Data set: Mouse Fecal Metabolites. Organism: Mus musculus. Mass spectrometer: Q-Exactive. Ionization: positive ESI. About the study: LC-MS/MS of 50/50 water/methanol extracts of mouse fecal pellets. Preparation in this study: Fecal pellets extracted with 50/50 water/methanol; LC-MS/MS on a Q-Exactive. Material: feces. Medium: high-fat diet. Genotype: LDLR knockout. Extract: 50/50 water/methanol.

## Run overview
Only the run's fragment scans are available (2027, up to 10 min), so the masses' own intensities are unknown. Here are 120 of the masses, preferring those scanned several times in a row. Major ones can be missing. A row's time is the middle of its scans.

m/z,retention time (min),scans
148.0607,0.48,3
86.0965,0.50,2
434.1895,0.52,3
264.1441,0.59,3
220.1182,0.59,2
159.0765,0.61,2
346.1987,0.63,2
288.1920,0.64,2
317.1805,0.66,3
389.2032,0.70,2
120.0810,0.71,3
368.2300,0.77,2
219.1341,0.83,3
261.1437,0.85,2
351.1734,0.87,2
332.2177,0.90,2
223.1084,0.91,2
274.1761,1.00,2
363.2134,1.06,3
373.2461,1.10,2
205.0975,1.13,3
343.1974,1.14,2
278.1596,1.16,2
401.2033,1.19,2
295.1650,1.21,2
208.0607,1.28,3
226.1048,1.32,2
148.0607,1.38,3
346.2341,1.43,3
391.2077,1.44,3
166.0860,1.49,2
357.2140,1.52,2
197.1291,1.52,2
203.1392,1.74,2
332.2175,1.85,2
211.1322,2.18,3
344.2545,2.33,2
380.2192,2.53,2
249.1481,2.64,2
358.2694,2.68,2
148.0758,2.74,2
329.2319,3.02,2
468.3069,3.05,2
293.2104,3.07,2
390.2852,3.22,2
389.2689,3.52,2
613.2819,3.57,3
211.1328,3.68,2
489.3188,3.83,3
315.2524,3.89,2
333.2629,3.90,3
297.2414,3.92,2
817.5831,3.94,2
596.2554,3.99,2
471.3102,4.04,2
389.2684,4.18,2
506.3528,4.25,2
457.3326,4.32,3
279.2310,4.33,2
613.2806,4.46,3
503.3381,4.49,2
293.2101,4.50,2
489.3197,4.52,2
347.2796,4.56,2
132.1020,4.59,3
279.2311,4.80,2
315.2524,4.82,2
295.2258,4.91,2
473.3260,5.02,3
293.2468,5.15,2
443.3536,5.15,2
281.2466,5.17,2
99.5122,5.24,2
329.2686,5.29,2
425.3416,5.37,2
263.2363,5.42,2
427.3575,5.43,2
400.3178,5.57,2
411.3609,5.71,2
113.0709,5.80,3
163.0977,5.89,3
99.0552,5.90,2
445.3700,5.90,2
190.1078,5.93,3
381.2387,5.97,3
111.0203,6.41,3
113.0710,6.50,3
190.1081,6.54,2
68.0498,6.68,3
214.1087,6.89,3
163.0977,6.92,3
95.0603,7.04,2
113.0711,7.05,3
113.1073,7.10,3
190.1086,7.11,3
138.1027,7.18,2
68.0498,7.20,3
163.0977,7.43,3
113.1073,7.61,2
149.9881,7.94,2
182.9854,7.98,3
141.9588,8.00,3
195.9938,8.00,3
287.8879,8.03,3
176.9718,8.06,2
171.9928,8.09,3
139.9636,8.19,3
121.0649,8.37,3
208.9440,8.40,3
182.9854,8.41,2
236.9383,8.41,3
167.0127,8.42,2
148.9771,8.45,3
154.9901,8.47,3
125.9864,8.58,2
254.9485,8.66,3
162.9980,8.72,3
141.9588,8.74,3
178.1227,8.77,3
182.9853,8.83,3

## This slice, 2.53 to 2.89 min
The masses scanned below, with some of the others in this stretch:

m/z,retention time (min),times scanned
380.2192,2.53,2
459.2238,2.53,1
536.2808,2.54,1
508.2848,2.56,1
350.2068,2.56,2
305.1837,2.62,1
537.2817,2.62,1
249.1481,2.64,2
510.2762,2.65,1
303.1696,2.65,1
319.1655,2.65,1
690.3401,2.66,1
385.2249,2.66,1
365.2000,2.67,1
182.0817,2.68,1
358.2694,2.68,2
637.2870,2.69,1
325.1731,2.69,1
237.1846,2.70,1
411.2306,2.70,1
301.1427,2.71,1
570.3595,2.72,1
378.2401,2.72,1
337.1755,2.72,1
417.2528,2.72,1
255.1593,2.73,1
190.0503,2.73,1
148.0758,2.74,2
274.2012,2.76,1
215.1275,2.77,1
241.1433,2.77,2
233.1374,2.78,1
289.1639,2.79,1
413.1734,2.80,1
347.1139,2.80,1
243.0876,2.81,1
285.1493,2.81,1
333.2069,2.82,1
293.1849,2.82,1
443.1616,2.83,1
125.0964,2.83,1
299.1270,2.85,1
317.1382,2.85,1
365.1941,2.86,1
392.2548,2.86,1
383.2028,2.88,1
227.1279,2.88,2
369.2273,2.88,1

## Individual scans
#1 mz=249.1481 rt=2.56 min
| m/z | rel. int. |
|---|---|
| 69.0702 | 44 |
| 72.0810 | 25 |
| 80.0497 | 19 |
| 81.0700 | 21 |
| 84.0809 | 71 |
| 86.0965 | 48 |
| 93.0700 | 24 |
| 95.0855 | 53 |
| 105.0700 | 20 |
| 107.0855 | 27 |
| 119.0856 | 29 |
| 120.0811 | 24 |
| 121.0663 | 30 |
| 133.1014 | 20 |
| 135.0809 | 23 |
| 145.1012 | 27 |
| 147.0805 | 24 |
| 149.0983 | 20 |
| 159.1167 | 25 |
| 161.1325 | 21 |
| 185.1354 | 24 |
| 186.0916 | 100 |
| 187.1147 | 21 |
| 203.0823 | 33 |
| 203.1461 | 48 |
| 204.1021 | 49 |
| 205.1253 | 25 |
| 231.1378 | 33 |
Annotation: Precursor loses H2O to 231.1378. Low-mass fragments fit 145.1012 C11H13+, 133.1014 C10H13+, 119.0856 C9H11+, 105.0700 C8H9+, 95.0855 C7H11+, 93.0700 C7H9+, 86.0965 C5H12N+, 84.0809 C5H10N+, 81.0700 C6H9+, 72.0810 C4H10N+, 69.0702 C5H9+.

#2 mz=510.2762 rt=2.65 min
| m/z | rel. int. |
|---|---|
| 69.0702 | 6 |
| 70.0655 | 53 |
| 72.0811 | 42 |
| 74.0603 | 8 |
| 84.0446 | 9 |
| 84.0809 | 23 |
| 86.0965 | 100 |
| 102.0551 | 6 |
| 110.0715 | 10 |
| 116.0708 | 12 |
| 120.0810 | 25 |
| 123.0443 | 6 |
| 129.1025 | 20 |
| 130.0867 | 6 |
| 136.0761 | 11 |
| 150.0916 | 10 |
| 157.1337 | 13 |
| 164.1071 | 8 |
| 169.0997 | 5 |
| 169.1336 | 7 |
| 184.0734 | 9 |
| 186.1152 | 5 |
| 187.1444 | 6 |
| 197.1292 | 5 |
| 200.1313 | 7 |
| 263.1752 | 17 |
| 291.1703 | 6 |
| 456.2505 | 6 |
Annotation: Low-mass fragments fit 120.0810 C8H10N+, 116.0708 C5H10NO2+, 102.0551 C4H8NO2+, 86.0965 C5H12N+, 84.0809 C5H10N+, 84.0446 C4H6NO+, 74.0603 C3H8NO+, 72.0811 C4H10N+, 70.0655 C4H8N+, 69.0702 C5H9+.

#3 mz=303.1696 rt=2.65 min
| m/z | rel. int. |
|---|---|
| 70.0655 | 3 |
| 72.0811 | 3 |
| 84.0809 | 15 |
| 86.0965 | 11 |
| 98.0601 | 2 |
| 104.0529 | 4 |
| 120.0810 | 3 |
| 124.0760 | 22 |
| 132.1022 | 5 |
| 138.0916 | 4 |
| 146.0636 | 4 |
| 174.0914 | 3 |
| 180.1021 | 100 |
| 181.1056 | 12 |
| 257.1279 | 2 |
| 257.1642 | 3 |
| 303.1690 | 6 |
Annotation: Tentative composition C17H23N2O3+.
Peaks: 303.1690: C17H23N2O3+ (precursor) | 180.1021: C10H14NO2+ | 132.1022: C6H14NO2+ | 124.0760: C7H10NO+ | 86.0965: C5H12N+ | 84.0809: C5H10N+

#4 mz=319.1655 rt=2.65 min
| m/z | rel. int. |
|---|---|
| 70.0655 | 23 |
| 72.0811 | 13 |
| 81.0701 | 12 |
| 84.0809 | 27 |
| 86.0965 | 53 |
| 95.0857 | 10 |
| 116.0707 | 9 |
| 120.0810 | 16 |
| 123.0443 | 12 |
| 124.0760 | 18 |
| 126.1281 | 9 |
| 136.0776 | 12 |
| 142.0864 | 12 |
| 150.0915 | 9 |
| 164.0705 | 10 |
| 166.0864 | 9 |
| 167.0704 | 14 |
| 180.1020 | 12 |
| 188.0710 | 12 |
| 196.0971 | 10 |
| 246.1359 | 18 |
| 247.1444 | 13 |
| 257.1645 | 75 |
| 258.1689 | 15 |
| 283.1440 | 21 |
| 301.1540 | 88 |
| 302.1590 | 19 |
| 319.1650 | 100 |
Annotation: Tentative composition C17H23N2O4+. A better scan would help confirm this.
Peaks: 319.1650: C17H23N2O4+ (precursor) | 301.1540: C17H21N2O3+ loss of H2O | 283.1440: C17H19N2O2+ loss of 2 H2O | 257.1645: C16H21N2O+ loss of CH2O3 | 247.1444: C14H19N2O2+ loss of C3H4O2 | 196.0971: C10H14NO3+ | 188.0710: C11H10NO2+ | 180.1020: C10H14NO2+ | 167.0704: C9H11O3+ | 166.0864: C9H12NO2+ | 164.0705: C9H10NO2+ | 150.0915: C9H12NO+ | 142.0864: C7H12NO2+ | 126.1281: C8H16N+ | 124.0760: C7H10NO+ | 123.0443: C7H7O2+ | 120.0810: C8H10N+ | 116.0707: C5H10NO2+ | 95.0857: C7H11+ | 86.0965: C5H12N+ | 84.0809: C5H10N+ | 81.0701: C6H9+ | 72.0811: C4H10N+ | 70.0655: C4H8N+

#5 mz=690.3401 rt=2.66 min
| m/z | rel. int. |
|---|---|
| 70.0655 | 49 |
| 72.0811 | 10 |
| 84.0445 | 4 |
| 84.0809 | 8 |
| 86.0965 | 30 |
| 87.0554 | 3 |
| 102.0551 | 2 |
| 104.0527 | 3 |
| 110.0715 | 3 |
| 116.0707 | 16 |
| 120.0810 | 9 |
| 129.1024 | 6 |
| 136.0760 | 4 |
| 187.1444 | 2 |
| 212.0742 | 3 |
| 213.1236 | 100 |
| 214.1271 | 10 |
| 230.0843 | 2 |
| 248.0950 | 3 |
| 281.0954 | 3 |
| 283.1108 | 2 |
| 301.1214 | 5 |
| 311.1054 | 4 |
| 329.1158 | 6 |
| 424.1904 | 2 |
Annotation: Tentative composition C30H52N5O11S+. A better scan would help confirm this.
Peaks: 213.1236: C10H17N2O3+ | 136.0760: C8H10NO+ | 129.1024: C6H13N2O+ | 120.0810: C8H10N+ | 116.0707: C5H10NO2+ | 86.0965: C5H12N+ | 84.0809: C5H10N+ | 72.0811: C4H10N+ | 70.0655: C4H8N+

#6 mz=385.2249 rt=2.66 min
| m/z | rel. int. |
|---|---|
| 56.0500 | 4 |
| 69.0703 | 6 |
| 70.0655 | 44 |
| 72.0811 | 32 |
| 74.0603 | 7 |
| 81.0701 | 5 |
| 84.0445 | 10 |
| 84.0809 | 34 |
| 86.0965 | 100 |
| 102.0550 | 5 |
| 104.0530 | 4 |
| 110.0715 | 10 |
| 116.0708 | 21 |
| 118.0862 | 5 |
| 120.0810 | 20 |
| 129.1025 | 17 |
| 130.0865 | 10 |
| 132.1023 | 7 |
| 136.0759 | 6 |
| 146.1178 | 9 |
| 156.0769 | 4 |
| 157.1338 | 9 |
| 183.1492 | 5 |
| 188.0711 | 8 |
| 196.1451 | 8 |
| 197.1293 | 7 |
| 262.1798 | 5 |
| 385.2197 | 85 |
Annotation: Low-mass fragments fit 120.0810 C8H10N+, 116.0708 C5H10NO2+, 102.0550 C4H8NO2+, 86.0965 C5H12N+, 84.0809 C5H10N+, 84.0445 C4H6NO+, 74.0603 C3H8NO+, 72.0811 C4H10N+, 70.0655 C4H8N+, 69.0703 C5H9+.

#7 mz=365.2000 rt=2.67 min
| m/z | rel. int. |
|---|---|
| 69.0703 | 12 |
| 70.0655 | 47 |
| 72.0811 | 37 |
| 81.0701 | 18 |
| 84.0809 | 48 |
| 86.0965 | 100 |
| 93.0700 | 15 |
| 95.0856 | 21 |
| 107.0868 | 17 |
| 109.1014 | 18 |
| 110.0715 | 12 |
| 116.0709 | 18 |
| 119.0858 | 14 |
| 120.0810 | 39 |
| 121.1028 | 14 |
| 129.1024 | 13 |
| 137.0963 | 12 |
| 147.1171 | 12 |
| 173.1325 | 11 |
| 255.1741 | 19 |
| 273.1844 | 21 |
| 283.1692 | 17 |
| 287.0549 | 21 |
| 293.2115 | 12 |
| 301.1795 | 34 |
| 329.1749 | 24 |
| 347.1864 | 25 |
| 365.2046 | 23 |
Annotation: Low-mass fragments fit 147.1171 C11H15+, 120.0810 C8H10N+, 119.0858 C9H11+, 116.0709 C5H10NO2+, 109.1014 C8H13+, 107.0868 C8H11+, 95.0856 C7H11+, 93.0700 C7H9+, 86.0965 C5H12N+, 84.0809 C5H10N+, 81.0701 C6H9+, 72.0811 C4H10N+, 70.0655 C4H8N+, 69.0703 C5H9+.

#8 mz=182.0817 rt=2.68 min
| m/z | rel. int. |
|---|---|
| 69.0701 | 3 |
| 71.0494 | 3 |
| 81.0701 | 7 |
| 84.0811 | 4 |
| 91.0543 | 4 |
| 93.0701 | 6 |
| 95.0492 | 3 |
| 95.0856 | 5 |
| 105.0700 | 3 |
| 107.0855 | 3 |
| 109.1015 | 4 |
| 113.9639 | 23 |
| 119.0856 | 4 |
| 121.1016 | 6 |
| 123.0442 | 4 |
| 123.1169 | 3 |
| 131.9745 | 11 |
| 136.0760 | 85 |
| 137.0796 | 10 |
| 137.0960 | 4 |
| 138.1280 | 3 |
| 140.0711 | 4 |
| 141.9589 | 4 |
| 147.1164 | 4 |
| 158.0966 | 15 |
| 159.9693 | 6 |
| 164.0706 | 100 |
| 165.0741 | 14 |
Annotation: Likely formula C9H11NO3 ([M+H]+, ion C9H12NO3+).
Peaks: 164.0706: C9H10NO2+ loss of H2O | 136.0760: C8H10NO+ loss of CH2O2 | 95.0856: C7H11+ loss of C2HNO3 | 93.0701: C7H9+ loss of C2H3NO3 | 91.0543: C7H7+ loss of C2H5NO3 | 84.0811: C5H10N+ loss of C4H2O3 | 81.0701: C6H9+

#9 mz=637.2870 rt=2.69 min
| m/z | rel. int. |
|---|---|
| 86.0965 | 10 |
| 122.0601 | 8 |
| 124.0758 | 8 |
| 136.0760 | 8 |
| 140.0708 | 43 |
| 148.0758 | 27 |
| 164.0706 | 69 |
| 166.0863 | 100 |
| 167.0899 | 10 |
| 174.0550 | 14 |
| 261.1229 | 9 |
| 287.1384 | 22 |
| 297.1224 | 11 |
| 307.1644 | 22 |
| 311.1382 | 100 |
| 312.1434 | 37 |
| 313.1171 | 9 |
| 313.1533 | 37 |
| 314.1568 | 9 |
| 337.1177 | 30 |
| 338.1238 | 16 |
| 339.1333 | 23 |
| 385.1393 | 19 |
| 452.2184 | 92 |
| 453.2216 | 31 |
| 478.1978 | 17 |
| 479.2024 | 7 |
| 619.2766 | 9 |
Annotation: Tentative composition C33H41N4O9+.
Peaks: 619.2766: C33H39N4O8+ loss of H2O | 338.1238: C16H20NO7+ | 287.1384: C16H19N2O3+ | 261.1229: C14H17N2O3+ | 174.0550: C10H8NO2+ | 166.0863: C9H12NO2+ | 164.0706: C9H10NO2+ | 148.0758: C9H10NO+ | 140.0708: C7H10NO2+ | 136.0760: C8H10NO+ | 124.0758: C7H10NO+ | 122.0601: C7H8NO+ | 86.0965: C5H12N+

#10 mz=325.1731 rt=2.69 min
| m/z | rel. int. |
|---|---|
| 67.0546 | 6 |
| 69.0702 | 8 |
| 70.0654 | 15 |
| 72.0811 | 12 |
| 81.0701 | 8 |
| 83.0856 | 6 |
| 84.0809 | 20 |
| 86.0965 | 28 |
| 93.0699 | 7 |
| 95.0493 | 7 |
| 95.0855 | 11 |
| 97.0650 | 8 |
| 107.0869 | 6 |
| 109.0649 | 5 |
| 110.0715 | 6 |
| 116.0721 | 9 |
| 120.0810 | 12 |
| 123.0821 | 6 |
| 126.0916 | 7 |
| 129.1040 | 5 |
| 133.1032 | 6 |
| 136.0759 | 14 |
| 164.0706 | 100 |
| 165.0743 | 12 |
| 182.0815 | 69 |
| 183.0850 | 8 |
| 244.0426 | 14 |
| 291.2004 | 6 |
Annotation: Tentative composition C16H25N2O5+. This ion alone may not settle the call.
Peaks: 182.0815: C9H12NO3+ | 164.0706: C9H10NO2+ | 136.0759: C8H10NO+ | 126.0916: C7H12NO+ | 123.0821: C8H11O+ | 120.0810: C8H10N+ | 116.0721: C5H10NO2+ | 109.0649: C7H9O+ | 107.0869: C8H11+ | 97.0650: C6H9O+ | 95.0855: C7H11+ | 95.0493: C6H7O+ | 93.0699: C7H9+ | 86.0965: C5H12N+ | 84.0809: C5H10N+ | 83.0856: C6H11+ | 81.0701: C6H9+ | 72.0811: C4H10N+ | 70.0654: C4H8N+ | 69.0702: C5H9+ | 67.0546: C5H7+

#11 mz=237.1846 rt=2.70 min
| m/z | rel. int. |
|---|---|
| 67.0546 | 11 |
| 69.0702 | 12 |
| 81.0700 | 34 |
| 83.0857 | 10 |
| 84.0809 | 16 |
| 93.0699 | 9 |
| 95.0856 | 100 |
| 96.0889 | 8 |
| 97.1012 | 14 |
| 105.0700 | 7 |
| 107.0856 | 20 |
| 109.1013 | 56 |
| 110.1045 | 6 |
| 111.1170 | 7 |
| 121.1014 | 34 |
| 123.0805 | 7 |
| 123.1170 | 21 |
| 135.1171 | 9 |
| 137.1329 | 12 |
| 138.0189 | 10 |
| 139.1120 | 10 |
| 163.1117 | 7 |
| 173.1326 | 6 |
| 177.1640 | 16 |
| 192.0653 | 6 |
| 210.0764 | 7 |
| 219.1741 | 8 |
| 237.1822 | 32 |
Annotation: Precursor loses C2H4O2 to 177.1640. Low-mass fragments fit 137.1329 C10H17+, 135.1171 C10H15+, 123.1170 C9H15+, 111.1170 C8H15+, 109.1013 C8H13+, 107.0856 C8H11+, 105.0700 C8H9+, 97.1012 C7H13+, 95.0856 C7H11+, 93.0699 C7H9+, 83.0857 C6H11+, 81.0700 C6H9+, 69.0702 C5H9+, 67.0546 C5H7+.

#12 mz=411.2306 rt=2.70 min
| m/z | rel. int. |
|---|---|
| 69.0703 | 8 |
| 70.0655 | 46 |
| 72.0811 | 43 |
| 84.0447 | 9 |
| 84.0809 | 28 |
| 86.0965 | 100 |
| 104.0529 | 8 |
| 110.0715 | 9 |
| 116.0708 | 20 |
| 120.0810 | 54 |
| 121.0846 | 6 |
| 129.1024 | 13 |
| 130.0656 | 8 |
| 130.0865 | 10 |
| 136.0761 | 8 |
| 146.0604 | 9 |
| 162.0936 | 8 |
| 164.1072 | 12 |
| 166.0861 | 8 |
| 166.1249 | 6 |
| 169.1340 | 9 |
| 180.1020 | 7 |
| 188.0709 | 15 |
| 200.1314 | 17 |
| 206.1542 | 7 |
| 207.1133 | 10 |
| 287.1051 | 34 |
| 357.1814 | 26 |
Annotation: Likely formula C24H30N2O4 ([M+H]+, ion C24H31N2O4+). A better scan would help confirm this.
Peaks: 357.1814: C20H25N2O4+ loss of C4H6 | 287.1051: C15H15N2O4+ | 207.1133: C11H15N2O2+ | 206.1542: C13H20NO+ | 188.0709: C11H10NO2+ | 180.1020: C10H14NO2+ | 169.1340: C9H17N2O+ | 166.0861: C9H12NO2+ | 164.1072: C10H14NO+ | 146.0604: C9H8NO+ | 136.0761: C8H10NO+ | 130.0865: C6H12NO2+ | 130.0656: C9H8N+ | 129.1024: C6H13N2O+ | 120.0810: C8H10N+ | 116.0708: C5H10NO2+ | 86.0965: C5H12N+ | 84.0809: C5H10N+ | 84.0447: C4H6NO+ | 72.0811: C4H10N+ | 70.0655: C4H8N+ | 69.0703: C5H9+

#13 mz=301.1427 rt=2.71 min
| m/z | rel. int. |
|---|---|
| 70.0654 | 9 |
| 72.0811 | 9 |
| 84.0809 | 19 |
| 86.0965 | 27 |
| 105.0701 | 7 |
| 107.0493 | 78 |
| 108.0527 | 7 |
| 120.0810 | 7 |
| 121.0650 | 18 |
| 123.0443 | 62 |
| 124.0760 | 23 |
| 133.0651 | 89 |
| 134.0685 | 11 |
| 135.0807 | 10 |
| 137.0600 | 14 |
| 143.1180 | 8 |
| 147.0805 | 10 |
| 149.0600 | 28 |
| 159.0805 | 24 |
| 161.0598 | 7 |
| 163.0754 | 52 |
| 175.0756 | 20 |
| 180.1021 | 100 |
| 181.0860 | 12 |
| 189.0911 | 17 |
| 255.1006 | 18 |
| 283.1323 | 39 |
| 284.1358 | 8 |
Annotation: Precursor loses H2O to 283.1323, C2H6O to 255.1006. Low-mass fragments fit 120.0810 C8H10N+, 105.0701 C8H9+, 86.0965 C5H12N+, 84.0809 C5H10N+, 72.0811 C4H10N+, 70.0654 C4H8N+.

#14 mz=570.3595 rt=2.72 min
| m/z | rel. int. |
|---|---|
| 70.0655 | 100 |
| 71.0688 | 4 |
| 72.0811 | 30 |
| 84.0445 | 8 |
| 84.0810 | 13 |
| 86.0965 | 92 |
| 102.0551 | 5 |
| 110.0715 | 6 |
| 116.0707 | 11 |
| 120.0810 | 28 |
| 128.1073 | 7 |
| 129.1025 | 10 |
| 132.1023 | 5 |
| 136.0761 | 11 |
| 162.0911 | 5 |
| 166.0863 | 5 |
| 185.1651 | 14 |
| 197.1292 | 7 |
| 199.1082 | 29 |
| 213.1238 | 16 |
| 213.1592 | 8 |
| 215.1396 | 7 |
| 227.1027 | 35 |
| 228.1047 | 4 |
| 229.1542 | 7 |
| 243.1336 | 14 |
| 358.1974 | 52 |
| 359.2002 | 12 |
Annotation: Low-mass fragments fit 120.0810 C8H10N+, 116.0707 C5H10NO2+, 102.0551 C4H8NO2+, 86.0965 C5H12N+, 84.0810 C5H10N+, 84.0445 C4H6NO+, 72.0811 C4H10N+, 70.0655 C4H8N+.

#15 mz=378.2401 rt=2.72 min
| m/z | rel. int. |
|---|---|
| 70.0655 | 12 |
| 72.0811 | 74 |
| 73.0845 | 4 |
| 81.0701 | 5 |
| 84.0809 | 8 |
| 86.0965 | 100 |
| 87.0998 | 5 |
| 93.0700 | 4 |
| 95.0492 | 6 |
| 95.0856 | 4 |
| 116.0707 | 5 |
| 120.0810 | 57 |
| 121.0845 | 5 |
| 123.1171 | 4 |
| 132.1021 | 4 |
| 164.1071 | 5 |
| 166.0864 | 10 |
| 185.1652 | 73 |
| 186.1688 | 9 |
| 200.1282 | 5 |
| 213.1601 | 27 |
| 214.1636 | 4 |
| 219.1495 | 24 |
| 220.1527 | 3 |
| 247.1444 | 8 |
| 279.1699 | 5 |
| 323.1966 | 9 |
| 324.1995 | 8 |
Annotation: Likely formula C20H31N3O4 ([M+H]+, ion C20H32N3O4+).
Possible structures for C20H31N3O4 [M+H]+ (probability): Val-Leu-Phe, CC(C)CC(NC(=O)C(N)C(C)C)C(=O)NC(Cc1ccccc1)C(=O)O 19% | Val-Ile-Phe, CCC(C)C(NC(=O)C(N)C(C)C)C(=O)NC(Cc1ccccc1)C(=O)O 8% | something else 73%
Peaks: 323.1966: C17H27N2O4+ loss of C3H5N | 279.1699: C15H23N2O3+ loss of C5H9NO | 247.1444: C14H19N2O2+ | 219.1495: C13H19N2O+ | 213.1601: C11H21N2O2+ | 200.1282: C10H18NO3+ | 185.1652: C10H21N2O+ | 166.0864: C9H12NO2+ | 164.1071: C10H14NO+ | 120.0810: C8H10N+ | 116.0707: C5H10NO2+ | 95.0492: C6H7O+ | 93.0700: C7H9+ | 86.0965: C5H12N+ | 84.0809: C5H10N+ | 81.0701: C6H9+ | 72.0811: C4H10N+ | 70.0655: C4H8N+

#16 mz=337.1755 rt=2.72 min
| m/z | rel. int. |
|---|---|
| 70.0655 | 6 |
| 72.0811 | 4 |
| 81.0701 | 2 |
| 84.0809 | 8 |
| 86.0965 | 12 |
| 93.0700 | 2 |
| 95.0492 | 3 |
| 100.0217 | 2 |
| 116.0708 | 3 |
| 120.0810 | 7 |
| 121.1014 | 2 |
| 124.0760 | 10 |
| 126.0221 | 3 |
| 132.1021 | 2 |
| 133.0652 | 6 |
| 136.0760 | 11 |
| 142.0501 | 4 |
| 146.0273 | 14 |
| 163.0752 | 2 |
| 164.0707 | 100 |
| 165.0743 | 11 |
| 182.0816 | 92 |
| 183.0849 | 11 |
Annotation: Likely formula C17H24N2O5 ([M+H]+, ion C17H25N2O5+). A better scan would help confirm this.
Peaks: 182.0816: C9H12NO3+ | 164.0707: C9H10NO2+ | 136.0760: C8H10NO+ | 133.0652: C9H9O+ | 124.0760: C7H10NO+ | 120.0810: C8H10N+ | 86.0965: C5H12N+ | 84.0809: C5H10N+ | 72.0811: C4H10N+ | 70.0655: C4H8N+

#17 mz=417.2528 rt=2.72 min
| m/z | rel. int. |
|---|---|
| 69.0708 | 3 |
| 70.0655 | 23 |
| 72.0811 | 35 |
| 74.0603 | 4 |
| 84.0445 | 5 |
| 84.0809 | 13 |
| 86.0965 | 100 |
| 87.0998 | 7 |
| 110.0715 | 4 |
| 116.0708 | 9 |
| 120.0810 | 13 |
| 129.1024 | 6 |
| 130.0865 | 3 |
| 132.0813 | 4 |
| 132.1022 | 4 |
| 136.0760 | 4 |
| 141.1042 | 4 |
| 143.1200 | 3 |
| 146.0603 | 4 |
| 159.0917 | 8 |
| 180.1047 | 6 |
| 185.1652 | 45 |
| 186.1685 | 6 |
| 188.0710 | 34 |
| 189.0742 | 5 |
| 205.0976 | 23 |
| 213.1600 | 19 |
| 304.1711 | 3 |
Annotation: Tentatively CCC(C)C(N)C(=O)NC(C(=O)NC(Cc1c[nH]c2ccccc12)C(=O)O)C(C)C or a related isomer (C22H32N4O4, [M+H]+). Class: Polypeptides.
Possible structures for C22H32N4O4 [M+H]+ (probability): CCC(C)C(N)C(=O)NC(C(=O)NC(Cc1c[nH]c2ccccc12)C(=O)O)C(C)C 15% | CCC(C)C(NC(=O)C(N)C(C)C)C(=O)NC(Cc1c[nH]c2ccccc12)C(=O)O 8% | CC(C)CC(N)C(=O)NC(C(=O)NC(Cc1c[nH]c2ccccc12)C(=O)O)C(C)C 8% | something else 69%
Peaks: 213.1600: C11H21N2O2+ | 205.0976: C11H13N2O2+ | 188.0710: C11H10NO2+ | 185.1652: C10H21N2O+ | 159.0917: C10H11N2+ | 136.0760: C8H10NO+ | 129.1024: C6H13N2O+ | 120.0810: C8H10N+ | 116.0708: C5H10NO2+ | 86.0965: C5H12N+ | 84.0809: C5H10N+ | 84.0445: C4H6NO+ | 72.0811: C4H10N+ | 70.0655: C4H8N+

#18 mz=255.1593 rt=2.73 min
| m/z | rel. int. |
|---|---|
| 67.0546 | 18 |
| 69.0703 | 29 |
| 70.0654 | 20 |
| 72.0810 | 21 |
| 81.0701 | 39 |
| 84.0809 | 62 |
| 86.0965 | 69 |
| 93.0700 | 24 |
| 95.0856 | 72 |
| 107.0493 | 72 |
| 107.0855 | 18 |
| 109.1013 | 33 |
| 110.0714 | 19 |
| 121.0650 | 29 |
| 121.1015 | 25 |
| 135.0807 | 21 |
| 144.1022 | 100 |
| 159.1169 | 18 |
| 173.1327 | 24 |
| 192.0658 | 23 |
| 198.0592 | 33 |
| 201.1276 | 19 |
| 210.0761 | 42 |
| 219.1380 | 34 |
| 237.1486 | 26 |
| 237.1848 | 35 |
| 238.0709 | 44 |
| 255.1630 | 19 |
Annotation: Precursor loses H2O to 237.1486, 2 H2O to 219.1380, 3 H2O to 201.1276, C6H10O4 to 109.1013. Low-mass fragments fit 109.1013 C8H13+, 95.0856 C7H11+, 93.0700 C7H9+, 86.0965 C5H12N+, 84.0809 C5H10N+, 81.0701 C6H9+, 72.0810 C4H10N+, 70.0654 C4H8N+, 69.0703 C5H9+, 67.0546 C5H7+.

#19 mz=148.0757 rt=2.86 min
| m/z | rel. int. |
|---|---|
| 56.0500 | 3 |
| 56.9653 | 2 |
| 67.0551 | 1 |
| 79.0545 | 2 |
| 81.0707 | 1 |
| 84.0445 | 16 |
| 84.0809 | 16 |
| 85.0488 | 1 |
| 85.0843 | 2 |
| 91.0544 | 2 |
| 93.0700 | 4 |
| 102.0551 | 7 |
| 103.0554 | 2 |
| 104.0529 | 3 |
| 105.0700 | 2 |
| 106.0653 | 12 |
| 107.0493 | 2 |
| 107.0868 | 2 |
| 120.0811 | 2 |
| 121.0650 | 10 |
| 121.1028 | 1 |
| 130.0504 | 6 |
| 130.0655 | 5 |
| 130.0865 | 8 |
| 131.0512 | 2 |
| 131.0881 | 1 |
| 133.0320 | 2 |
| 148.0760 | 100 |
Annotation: Likely formula C9H9NO ([M+H]+, ion C9H10NO+).
Peaks: 148.0760: C9H10NO+ (precursor) | 130.0655: C9H8N+ loss of H2O | 121.0650: C8H9O+ loss of HCN | 120.0811: C8H10N+ loss of CO | 107.0493: C7H7O+ loss of C2H3N | 106.0653: C7H8N+ loss of C2H2O | 105.0700: C8H9+ loss of HNCO | 103.0554: C8H7+ loss of CH3NO | 93.0700: C7H9+ loss of C2HNO | 91.0544: C7H7+ loss of C2H3NO | 84.0445: C4H6NO+ loss of C5H4 | 81.0707: C6H9+ loss of C3HNO | 79.0545: C6H7+ loss of C3H3NO | 67.0551: C5H7+ loss of C4H3NO | 56.0500: C3H6N+ loss of C6H4O

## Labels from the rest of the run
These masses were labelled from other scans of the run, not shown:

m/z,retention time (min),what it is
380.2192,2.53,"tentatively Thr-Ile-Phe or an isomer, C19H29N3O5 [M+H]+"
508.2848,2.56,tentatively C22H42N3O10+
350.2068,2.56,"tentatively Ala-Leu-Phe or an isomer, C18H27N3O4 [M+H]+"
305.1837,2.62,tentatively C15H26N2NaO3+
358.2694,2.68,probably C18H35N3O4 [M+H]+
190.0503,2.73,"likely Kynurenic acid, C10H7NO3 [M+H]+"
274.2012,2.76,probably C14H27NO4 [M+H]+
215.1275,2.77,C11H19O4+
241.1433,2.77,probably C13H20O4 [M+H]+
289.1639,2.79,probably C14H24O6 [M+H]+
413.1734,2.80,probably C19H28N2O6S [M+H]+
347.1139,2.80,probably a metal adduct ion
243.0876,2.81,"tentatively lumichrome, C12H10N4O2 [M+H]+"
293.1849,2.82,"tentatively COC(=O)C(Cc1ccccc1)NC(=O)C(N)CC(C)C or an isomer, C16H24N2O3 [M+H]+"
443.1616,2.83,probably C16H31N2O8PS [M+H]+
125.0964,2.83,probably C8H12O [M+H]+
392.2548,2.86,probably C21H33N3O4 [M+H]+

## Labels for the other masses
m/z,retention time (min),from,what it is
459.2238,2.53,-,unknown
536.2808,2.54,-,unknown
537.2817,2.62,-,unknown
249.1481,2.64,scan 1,unknown
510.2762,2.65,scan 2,unknown
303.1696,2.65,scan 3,tentatively C17H23N2O3+
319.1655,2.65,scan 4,tentatively C17H23N2O4+
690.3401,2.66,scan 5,tentatively C30H52N5O11S+
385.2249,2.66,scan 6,unknown
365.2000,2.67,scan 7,unknown
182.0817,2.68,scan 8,probably C9H11NO3 [M+H]+
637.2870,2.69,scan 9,tentatively C33H41N4O9+
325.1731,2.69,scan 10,tentatively C16H25N2O5+
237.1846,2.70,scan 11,unknown
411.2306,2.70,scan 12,probably C24H30N2O4 [M+H]+
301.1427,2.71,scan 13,unknown
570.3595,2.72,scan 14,unknown
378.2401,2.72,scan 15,probably C20H31N3O4 [M+H]+
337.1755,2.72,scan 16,probably C17H24N2O5 [M+H]+
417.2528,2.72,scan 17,"tentatively CCC(C)C(N)C(=O)NC(C(=O)NC(Cc1c[nH]c2ccccc12)C(=O)O)C(C)C or an isomer, C22H32N4O4 [M+H]+"
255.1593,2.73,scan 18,unknown
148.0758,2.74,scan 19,probably C9H9NO [M+H]+
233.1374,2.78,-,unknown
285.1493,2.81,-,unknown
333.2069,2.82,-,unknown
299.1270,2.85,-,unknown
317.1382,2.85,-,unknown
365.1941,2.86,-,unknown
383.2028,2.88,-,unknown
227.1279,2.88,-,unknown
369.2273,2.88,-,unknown